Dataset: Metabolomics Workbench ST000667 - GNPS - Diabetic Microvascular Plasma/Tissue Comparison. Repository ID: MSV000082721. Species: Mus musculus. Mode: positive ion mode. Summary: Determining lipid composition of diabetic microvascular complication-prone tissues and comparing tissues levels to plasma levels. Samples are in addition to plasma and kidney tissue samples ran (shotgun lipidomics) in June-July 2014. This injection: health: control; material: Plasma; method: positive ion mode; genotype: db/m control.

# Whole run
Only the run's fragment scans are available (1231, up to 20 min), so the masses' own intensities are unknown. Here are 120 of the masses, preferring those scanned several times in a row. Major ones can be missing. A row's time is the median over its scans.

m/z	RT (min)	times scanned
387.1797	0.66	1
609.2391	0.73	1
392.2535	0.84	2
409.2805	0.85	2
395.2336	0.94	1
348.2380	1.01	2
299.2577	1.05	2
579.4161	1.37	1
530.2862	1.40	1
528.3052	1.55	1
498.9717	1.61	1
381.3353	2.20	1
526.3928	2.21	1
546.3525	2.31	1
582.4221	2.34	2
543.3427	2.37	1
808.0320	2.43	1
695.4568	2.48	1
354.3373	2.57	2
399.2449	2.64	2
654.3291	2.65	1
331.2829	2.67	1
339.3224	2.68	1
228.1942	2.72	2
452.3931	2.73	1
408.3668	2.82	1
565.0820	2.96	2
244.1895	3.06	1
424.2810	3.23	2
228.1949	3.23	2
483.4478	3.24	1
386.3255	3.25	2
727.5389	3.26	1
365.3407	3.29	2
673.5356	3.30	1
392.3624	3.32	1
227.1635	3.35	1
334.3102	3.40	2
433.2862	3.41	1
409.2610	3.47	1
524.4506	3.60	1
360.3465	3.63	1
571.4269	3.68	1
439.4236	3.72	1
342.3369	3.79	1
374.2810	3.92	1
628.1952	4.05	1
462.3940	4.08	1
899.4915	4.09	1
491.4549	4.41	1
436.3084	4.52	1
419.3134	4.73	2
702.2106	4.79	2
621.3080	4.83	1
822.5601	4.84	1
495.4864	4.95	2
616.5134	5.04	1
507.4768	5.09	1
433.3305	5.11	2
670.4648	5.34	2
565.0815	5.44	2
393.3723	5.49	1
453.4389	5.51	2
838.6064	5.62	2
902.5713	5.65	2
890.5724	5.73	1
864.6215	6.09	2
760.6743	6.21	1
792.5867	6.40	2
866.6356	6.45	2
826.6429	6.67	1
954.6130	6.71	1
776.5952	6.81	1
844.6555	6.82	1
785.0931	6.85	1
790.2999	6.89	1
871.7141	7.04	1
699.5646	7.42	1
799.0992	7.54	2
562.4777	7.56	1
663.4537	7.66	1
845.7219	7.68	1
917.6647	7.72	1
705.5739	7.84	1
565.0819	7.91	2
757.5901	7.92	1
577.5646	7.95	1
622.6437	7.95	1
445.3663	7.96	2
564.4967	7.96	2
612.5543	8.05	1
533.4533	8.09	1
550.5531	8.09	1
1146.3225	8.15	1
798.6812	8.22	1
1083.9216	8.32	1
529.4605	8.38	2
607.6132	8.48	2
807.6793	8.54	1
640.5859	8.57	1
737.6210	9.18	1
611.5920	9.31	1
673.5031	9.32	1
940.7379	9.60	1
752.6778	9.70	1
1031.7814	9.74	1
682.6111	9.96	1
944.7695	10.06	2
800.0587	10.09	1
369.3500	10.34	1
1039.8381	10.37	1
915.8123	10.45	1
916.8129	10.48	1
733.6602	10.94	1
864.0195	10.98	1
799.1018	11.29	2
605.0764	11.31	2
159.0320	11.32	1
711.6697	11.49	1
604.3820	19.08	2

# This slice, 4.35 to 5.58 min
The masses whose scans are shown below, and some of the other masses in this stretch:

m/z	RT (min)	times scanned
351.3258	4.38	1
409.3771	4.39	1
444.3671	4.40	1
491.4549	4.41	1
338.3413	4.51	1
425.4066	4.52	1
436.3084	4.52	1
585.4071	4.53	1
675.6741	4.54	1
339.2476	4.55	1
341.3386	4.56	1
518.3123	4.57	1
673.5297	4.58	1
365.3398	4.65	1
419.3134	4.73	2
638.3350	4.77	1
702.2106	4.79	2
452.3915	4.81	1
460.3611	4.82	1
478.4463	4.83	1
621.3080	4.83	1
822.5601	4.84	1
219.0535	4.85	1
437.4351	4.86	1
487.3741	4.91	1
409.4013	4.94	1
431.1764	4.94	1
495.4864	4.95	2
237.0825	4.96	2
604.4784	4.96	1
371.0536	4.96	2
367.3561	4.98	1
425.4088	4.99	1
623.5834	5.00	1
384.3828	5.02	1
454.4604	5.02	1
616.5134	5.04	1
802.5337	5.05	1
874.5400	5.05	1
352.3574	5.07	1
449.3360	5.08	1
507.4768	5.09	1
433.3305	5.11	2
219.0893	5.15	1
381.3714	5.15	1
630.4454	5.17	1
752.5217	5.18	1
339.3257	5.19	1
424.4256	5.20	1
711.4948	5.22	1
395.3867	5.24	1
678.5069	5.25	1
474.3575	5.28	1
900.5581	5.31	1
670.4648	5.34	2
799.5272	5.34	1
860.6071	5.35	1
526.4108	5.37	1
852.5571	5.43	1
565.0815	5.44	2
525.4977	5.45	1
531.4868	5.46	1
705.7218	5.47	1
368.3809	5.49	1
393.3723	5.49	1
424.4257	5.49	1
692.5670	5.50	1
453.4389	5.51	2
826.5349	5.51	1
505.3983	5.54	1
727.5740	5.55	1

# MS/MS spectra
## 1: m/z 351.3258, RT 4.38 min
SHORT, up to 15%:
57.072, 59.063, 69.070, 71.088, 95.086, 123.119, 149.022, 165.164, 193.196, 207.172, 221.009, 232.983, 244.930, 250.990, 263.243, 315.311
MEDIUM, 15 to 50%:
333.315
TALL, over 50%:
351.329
A weak lead: FA 23:2, C23H42O2, [M+H]+.

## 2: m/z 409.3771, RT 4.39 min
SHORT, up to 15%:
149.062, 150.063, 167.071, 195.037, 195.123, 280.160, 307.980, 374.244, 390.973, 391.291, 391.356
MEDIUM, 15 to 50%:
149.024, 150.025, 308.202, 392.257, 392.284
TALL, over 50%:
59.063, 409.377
Unknown.

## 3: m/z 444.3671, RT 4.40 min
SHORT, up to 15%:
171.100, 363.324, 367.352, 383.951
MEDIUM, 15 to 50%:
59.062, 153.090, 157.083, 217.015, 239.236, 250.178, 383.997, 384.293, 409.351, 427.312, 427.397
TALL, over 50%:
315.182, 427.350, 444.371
Unknown.

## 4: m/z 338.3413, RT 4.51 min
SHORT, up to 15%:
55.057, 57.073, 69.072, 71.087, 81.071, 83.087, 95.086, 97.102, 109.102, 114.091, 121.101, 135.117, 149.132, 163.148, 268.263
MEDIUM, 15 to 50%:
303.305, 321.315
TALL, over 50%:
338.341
C22H43NO, seen as [M+H]+: FA 22:1 amide.
Annotated peaks:
- 81.071 C6H9+
- 83.087 C6H11+
- 95.086 C7H11+
- 97.102 C7H13+
- 109.102 C8H13+
- 114.091 C6H12NO+
- 121.101 C9H13+
- 135.117 C10H15+
- 149.132 C11H17+
- 163.148 C12H19+
- 268.263 C17H34NO+ loss of C5H10
- 303.305 C22H39+ loss of H2O + NH3
- 321.315 C22H41O+ loss of NH3
- 338.341 C22H44NO+ (precursor)

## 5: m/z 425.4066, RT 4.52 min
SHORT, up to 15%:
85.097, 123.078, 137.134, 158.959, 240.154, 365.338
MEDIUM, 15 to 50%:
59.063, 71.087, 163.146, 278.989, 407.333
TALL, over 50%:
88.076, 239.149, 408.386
Small ions: 137.134 C10H17+, 88.076 C4H10NO+.

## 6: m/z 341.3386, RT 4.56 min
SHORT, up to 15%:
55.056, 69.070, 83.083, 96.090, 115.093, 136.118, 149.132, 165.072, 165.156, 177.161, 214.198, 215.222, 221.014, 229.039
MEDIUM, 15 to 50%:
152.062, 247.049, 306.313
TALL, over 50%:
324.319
Small ions: 69.070 C5H9+.

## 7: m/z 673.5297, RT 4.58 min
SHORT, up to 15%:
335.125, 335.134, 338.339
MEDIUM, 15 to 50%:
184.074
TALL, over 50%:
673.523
Fragments are those of a sphingomyelin. Mass fits SM 32:2;O2, C37H73N2O6P, as [M+H]+.
Annotated peaks:
- 184.074 C5H15NO4P+
- 673.523 C37H74N2O6P+ (precursor)

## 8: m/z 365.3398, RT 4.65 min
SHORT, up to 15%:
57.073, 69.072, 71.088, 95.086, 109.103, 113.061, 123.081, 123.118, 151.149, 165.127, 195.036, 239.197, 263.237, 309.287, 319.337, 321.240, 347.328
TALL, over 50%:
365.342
Small ions: 151.149 C11H19+, 123.081 C8H11O+, 95.086 C7H11+.

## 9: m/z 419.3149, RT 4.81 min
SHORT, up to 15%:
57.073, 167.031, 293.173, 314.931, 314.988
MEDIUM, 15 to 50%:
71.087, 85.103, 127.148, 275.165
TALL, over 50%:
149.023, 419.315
Best ion formula, uncertain: C26H43O4+. This spectrum alone may not be enough to confirm it.
Annotated peaks:
- 127.148 C9H19+
- 149.023 C8H5O3+
- 275.165 C17H23O3+ loss of C9H20O
- 419.315 C26H43O4+ (precursor)

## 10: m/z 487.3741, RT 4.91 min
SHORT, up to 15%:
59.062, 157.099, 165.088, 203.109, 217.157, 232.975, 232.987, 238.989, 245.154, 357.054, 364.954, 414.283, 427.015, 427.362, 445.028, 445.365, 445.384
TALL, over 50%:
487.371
Precursor loses C2H2O to 445.365.

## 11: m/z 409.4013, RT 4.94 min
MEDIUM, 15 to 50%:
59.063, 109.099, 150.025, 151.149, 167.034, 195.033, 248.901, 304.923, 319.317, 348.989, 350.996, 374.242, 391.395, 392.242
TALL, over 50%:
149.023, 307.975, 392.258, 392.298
Small ions: 151.149 C11H19+.

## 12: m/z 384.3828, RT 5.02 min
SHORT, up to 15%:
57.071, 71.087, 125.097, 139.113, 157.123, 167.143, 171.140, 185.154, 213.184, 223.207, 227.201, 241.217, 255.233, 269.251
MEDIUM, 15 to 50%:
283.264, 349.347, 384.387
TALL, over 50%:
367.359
The ion is C24H50NO2+. Class: Fatty Acyls.
Annotated peaks:
- 125.097 C8H13O+
- 139.113 C9H15O+
- 157.123 C9H17O2+
- 167.143 C11H19O+
- 185.154 C11H21O2+ loss of C13H29N
- 213.184 C13H25O2+ loss of C11H25N
- 227.201 C14H27O2+ loss of C10H23N
- 241.217 C15H29O2+ loss of C9H21N
- 255.233 C16H31O2+ loss of C8H19N
- 283.264 C18H35O2+ loss of C6H15N
- 349.347 C24H45O+ loss of H2O + NH3
- 367.359 C24H47O2+ loss of NH3
- 384.387 C24H50NO2+ (precursor)

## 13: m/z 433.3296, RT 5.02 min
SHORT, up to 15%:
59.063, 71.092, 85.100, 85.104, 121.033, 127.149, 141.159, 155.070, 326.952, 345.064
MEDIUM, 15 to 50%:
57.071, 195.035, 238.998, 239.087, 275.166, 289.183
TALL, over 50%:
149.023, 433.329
Likely formula C27H44O4 ([M+H]+, ion C27H45O4+).

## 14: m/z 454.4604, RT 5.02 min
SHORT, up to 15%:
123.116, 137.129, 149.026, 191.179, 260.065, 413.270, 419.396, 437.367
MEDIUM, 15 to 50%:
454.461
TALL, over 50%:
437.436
Best ion formula, uncertain: C29H60NO2+.
Chance of each structure for C29H56O2 [M+NH4]+:
- undecyl octadec-9-enoate, CCCCCCCCC=CCCCCCCCC(=O)OCCCCCCCCCCC 0.08
- 12,14-Nonacosanedione, CCCCCCCCCCCCCCCC(=O)CC(=O)CCCCCCCCCCC 0.05
- 14,16-Nonacosanedione, CCCCCCCCCCCCCC(=O)CC(=O)CCCCCCCCCCCCC 0.04
- 2,3-dibutylhenicos-12-enoic acid, CCCCCCCCC=CCCCCCCCCC(CCCC)C(CCCC)C(=O)O 0.04
- 2-undecylpentadecyl prop-2-enoate, C=CC(=O)OCC(CCCCCCCCCCC)CCCCCCCCCCCCC 0.03
- something else 0.76
Annotated peaks:
- 437.436 C29H57O2+ loss of NH3
- 454.461 C29H60NO2+ (precursor)

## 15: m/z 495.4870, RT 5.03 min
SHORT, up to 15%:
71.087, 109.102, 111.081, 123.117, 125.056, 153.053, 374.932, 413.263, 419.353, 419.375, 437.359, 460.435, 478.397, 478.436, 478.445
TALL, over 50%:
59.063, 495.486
Best ion formula, uncertain: C31H63N2O2+. This ion alone may not settle the call.

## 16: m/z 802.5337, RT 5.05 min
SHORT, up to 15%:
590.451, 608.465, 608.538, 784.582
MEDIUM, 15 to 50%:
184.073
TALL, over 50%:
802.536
Lipid: PC 38:8 (C46H76NO8P, [M+H]+).
Annotated peaks:
- 184.073 C5H15NO4P+
- 802.536 C46H77NO8P+ (precursor)

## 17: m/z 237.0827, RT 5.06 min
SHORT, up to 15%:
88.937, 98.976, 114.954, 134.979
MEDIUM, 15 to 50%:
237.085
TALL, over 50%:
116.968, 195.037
Likely inorganic or metal-containing ion.

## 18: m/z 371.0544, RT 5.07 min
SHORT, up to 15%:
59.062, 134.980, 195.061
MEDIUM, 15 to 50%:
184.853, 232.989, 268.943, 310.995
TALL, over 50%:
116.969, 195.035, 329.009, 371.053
Likely metal adduct ion.

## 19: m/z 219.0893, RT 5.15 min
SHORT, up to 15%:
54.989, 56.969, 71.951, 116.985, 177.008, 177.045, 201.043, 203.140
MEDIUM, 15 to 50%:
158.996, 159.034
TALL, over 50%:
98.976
Likely metal adduct ion.

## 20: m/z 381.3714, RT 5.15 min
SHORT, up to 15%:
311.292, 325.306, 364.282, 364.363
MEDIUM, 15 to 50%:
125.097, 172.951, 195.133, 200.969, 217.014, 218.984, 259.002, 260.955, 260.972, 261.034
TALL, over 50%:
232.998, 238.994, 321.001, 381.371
Small ions: 125.097 C8H13O+.

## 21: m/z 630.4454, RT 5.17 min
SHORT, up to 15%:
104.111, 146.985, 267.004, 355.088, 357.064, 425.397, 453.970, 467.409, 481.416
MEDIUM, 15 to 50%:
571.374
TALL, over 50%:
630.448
Likely formula C32H66NO7P ([M+Na]+, ion C32H66NNaO7P+). Class: Glycerophospholipids.
Annotated peaks:
- 146.985 C4H4O4P+
- 571.374 C29H57NaO7P+ loss of C3H9N
- 630.448 C32H66NNaO7P+ (precursor)

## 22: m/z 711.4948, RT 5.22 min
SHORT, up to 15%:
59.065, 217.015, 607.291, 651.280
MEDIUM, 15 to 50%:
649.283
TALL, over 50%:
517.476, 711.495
Best ion formula, uncertain: C40H72O8P+. This ion alone may not settle the call.

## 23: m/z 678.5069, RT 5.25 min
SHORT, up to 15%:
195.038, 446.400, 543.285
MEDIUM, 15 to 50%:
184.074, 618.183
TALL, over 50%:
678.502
[M+H]+ of PC 28:0, C36H72NO8P (rule-based lipid annotation).
Annotated peaks:
- 184.074 C5H15NO4P+
- 678.502 C36H73NO8P+ (precursor)

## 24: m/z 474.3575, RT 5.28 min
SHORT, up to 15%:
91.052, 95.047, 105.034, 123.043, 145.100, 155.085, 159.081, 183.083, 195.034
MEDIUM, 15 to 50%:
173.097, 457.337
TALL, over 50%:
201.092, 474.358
The ion is C29H48NO4+.
Annotated peaks:
- 105.034 C7H5O+
- 155.085 C12H11+
- 159.081 C11H11O+
- 173.097 C12H13O+
- 201.092 C13H13O2+
- 474.358 C29H48NO4+ (precursor)

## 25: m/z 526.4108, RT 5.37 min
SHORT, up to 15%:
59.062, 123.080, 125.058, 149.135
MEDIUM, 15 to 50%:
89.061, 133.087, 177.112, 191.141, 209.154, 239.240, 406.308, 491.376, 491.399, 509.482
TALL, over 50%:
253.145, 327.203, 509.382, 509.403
Precursor loses H2O + NH3 to 491.376. Small ions: 133.087 C6H13O3+, 89.061 C4H9O2+. Often a marker: 133.087 (polyethylene glycol unit), 89.061 (polyethylene glycol unit); isomers are possible.

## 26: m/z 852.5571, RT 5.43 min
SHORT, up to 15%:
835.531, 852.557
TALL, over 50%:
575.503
Likely formula C43H79O13P ([M+NH4]+, ion C43H83NO13P+). Class: Glycerophospholipids.
Annotated peaks:
- 575.503 C37H67O4+
- 835.531 C43H80O13P+ loss of NH3
- 852.557 C43H83NO13P+ (precursor)

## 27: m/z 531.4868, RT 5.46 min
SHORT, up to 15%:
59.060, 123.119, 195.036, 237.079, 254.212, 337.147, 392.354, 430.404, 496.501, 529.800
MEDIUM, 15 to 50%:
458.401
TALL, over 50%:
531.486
Candidate ion formulas, none certain: C34H63N2O2+, score 0.76. Top candidate: [M+H]+ of C34H62N2O2. Assuming C34H63N2O2+: assigned product ions: 458.401 C30H52NO2+, 430.404 C29H52NO+, 392.354 C25H46NO2+, 59.060 C2H7N2+.

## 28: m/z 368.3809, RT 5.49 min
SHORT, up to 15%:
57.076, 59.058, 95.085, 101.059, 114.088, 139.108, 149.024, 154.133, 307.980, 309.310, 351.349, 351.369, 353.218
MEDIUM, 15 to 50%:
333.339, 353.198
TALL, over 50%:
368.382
Precursor loses C3H9N to 309.310. Small ions: 95.085 C7H11+.

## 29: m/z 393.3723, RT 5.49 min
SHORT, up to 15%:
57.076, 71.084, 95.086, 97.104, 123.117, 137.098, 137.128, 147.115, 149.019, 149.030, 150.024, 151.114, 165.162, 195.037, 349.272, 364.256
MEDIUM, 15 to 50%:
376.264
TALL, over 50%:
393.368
Small ions: 123.117 C9H15+, 95.086 C7H11+.

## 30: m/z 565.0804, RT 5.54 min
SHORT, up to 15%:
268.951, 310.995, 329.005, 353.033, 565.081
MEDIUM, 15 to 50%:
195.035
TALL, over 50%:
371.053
Candidate ion formulas, none certain: C16H27N2O16P2+, score 0.10.

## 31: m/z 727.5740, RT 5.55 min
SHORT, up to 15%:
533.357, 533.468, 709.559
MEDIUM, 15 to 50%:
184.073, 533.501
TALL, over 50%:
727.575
sphingomyelin; SM 36:3;O2; C41H79N2O6P; [M+H]+. Only the total of carbons and double bonds is known.
Annotated peaks:
- 184.073 C5H15NO4P+
- 727.575 C41H80N2O6P+ (precursor)

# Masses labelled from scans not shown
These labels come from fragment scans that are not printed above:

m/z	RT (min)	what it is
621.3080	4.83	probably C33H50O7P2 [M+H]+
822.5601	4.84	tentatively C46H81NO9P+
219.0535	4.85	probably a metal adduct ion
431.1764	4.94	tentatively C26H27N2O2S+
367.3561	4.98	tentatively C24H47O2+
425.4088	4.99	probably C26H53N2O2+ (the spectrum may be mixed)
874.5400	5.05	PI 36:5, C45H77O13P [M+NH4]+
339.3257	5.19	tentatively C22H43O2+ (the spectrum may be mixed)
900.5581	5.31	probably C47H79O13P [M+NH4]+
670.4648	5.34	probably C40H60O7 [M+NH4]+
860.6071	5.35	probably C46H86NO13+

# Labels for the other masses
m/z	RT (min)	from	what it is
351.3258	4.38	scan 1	tentatively FA 23:2, C23H42O2 [M+H]+
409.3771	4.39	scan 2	unassigned
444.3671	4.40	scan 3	unassigned
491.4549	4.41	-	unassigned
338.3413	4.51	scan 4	putatively FA 22:1 amide, C22H43NO [M+H]+, usually a lab contaminant
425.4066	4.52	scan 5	unassigned
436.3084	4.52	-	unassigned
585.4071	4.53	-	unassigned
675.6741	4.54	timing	probably [2M+H]+ of the molecule that gives 338.3413 (putatively FA 22:1 amide), usually a lab contaminant
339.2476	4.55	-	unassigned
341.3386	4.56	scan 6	unassigned
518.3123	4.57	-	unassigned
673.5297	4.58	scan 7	SM 32:2;O2, C37H73N2O6P [M+H]+
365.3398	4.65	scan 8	unassigned
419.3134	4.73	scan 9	tentatively C26H43O4+
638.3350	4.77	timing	probably [M+NH4]+ of the molecule that gives 621.3080 (C33H50O7P2)
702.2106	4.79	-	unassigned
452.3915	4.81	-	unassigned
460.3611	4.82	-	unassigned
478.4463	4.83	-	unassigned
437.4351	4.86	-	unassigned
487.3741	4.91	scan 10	unassigned
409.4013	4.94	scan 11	unassigned
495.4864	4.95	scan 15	tentatively C31H63N2O2+
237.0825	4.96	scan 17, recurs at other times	probably an inorganic or metal-containing ion (perhaps background, or a peak's tail)
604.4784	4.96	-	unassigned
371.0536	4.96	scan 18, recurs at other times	probably a metal adduct ion (perhaps background, or a peak's tail)
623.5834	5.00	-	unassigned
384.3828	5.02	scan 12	C24H50NO2+
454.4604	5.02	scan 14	tentatively C29H60NO2+
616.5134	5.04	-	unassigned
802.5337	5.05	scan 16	PC 38:8, C46H76NO8P [M+H]+
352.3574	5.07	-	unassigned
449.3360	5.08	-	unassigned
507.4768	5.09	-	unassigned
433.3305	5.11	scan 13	probably C27H44O4 [M+H]+
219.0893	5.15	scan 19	probably a metal adduct ion
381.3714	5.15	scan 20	unassigned
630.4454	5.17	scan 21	probably C32H66NO7P [M+Na]+
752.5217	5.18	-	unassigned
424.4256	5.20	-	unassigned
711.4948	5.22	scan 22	tentatively C40H72O8P+
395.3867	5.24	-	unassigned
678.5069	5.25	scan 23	PC 28:0, C36H72NO8P [M+H]+
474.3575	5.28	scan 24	C29H48NO4+
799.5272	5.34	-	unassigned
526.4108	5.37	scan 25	unassigned
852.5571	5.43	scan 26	probably C43H79O13P [M+NH4]+
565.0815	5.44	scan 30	unassigned
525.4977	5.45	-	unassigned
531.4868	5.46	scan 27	unassigned
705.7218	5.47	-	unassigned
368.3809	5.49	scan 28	unassigned
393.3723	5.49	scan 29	unassigned
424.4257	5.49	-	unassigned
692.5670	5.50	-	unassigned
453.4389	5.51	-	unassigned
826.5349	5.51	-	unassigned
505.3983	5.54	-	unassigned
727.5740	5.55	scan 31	SM 36:3;O2, C41H79N2O6P [M+H]+

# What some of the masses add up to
- At 4.51 min, 2 masses probably come from one molecule, putatively FA 22:1 amide (C22H43NO), usually a lab contaminant: 338.3413 [M+H]+ and 675.6741 [2M+H]+.
- At 4.83 min, 2 masses probably come from one molecule, C33H50O7P2: 621.3080 [M+H]+ and 638.3350 [M+NH4]+.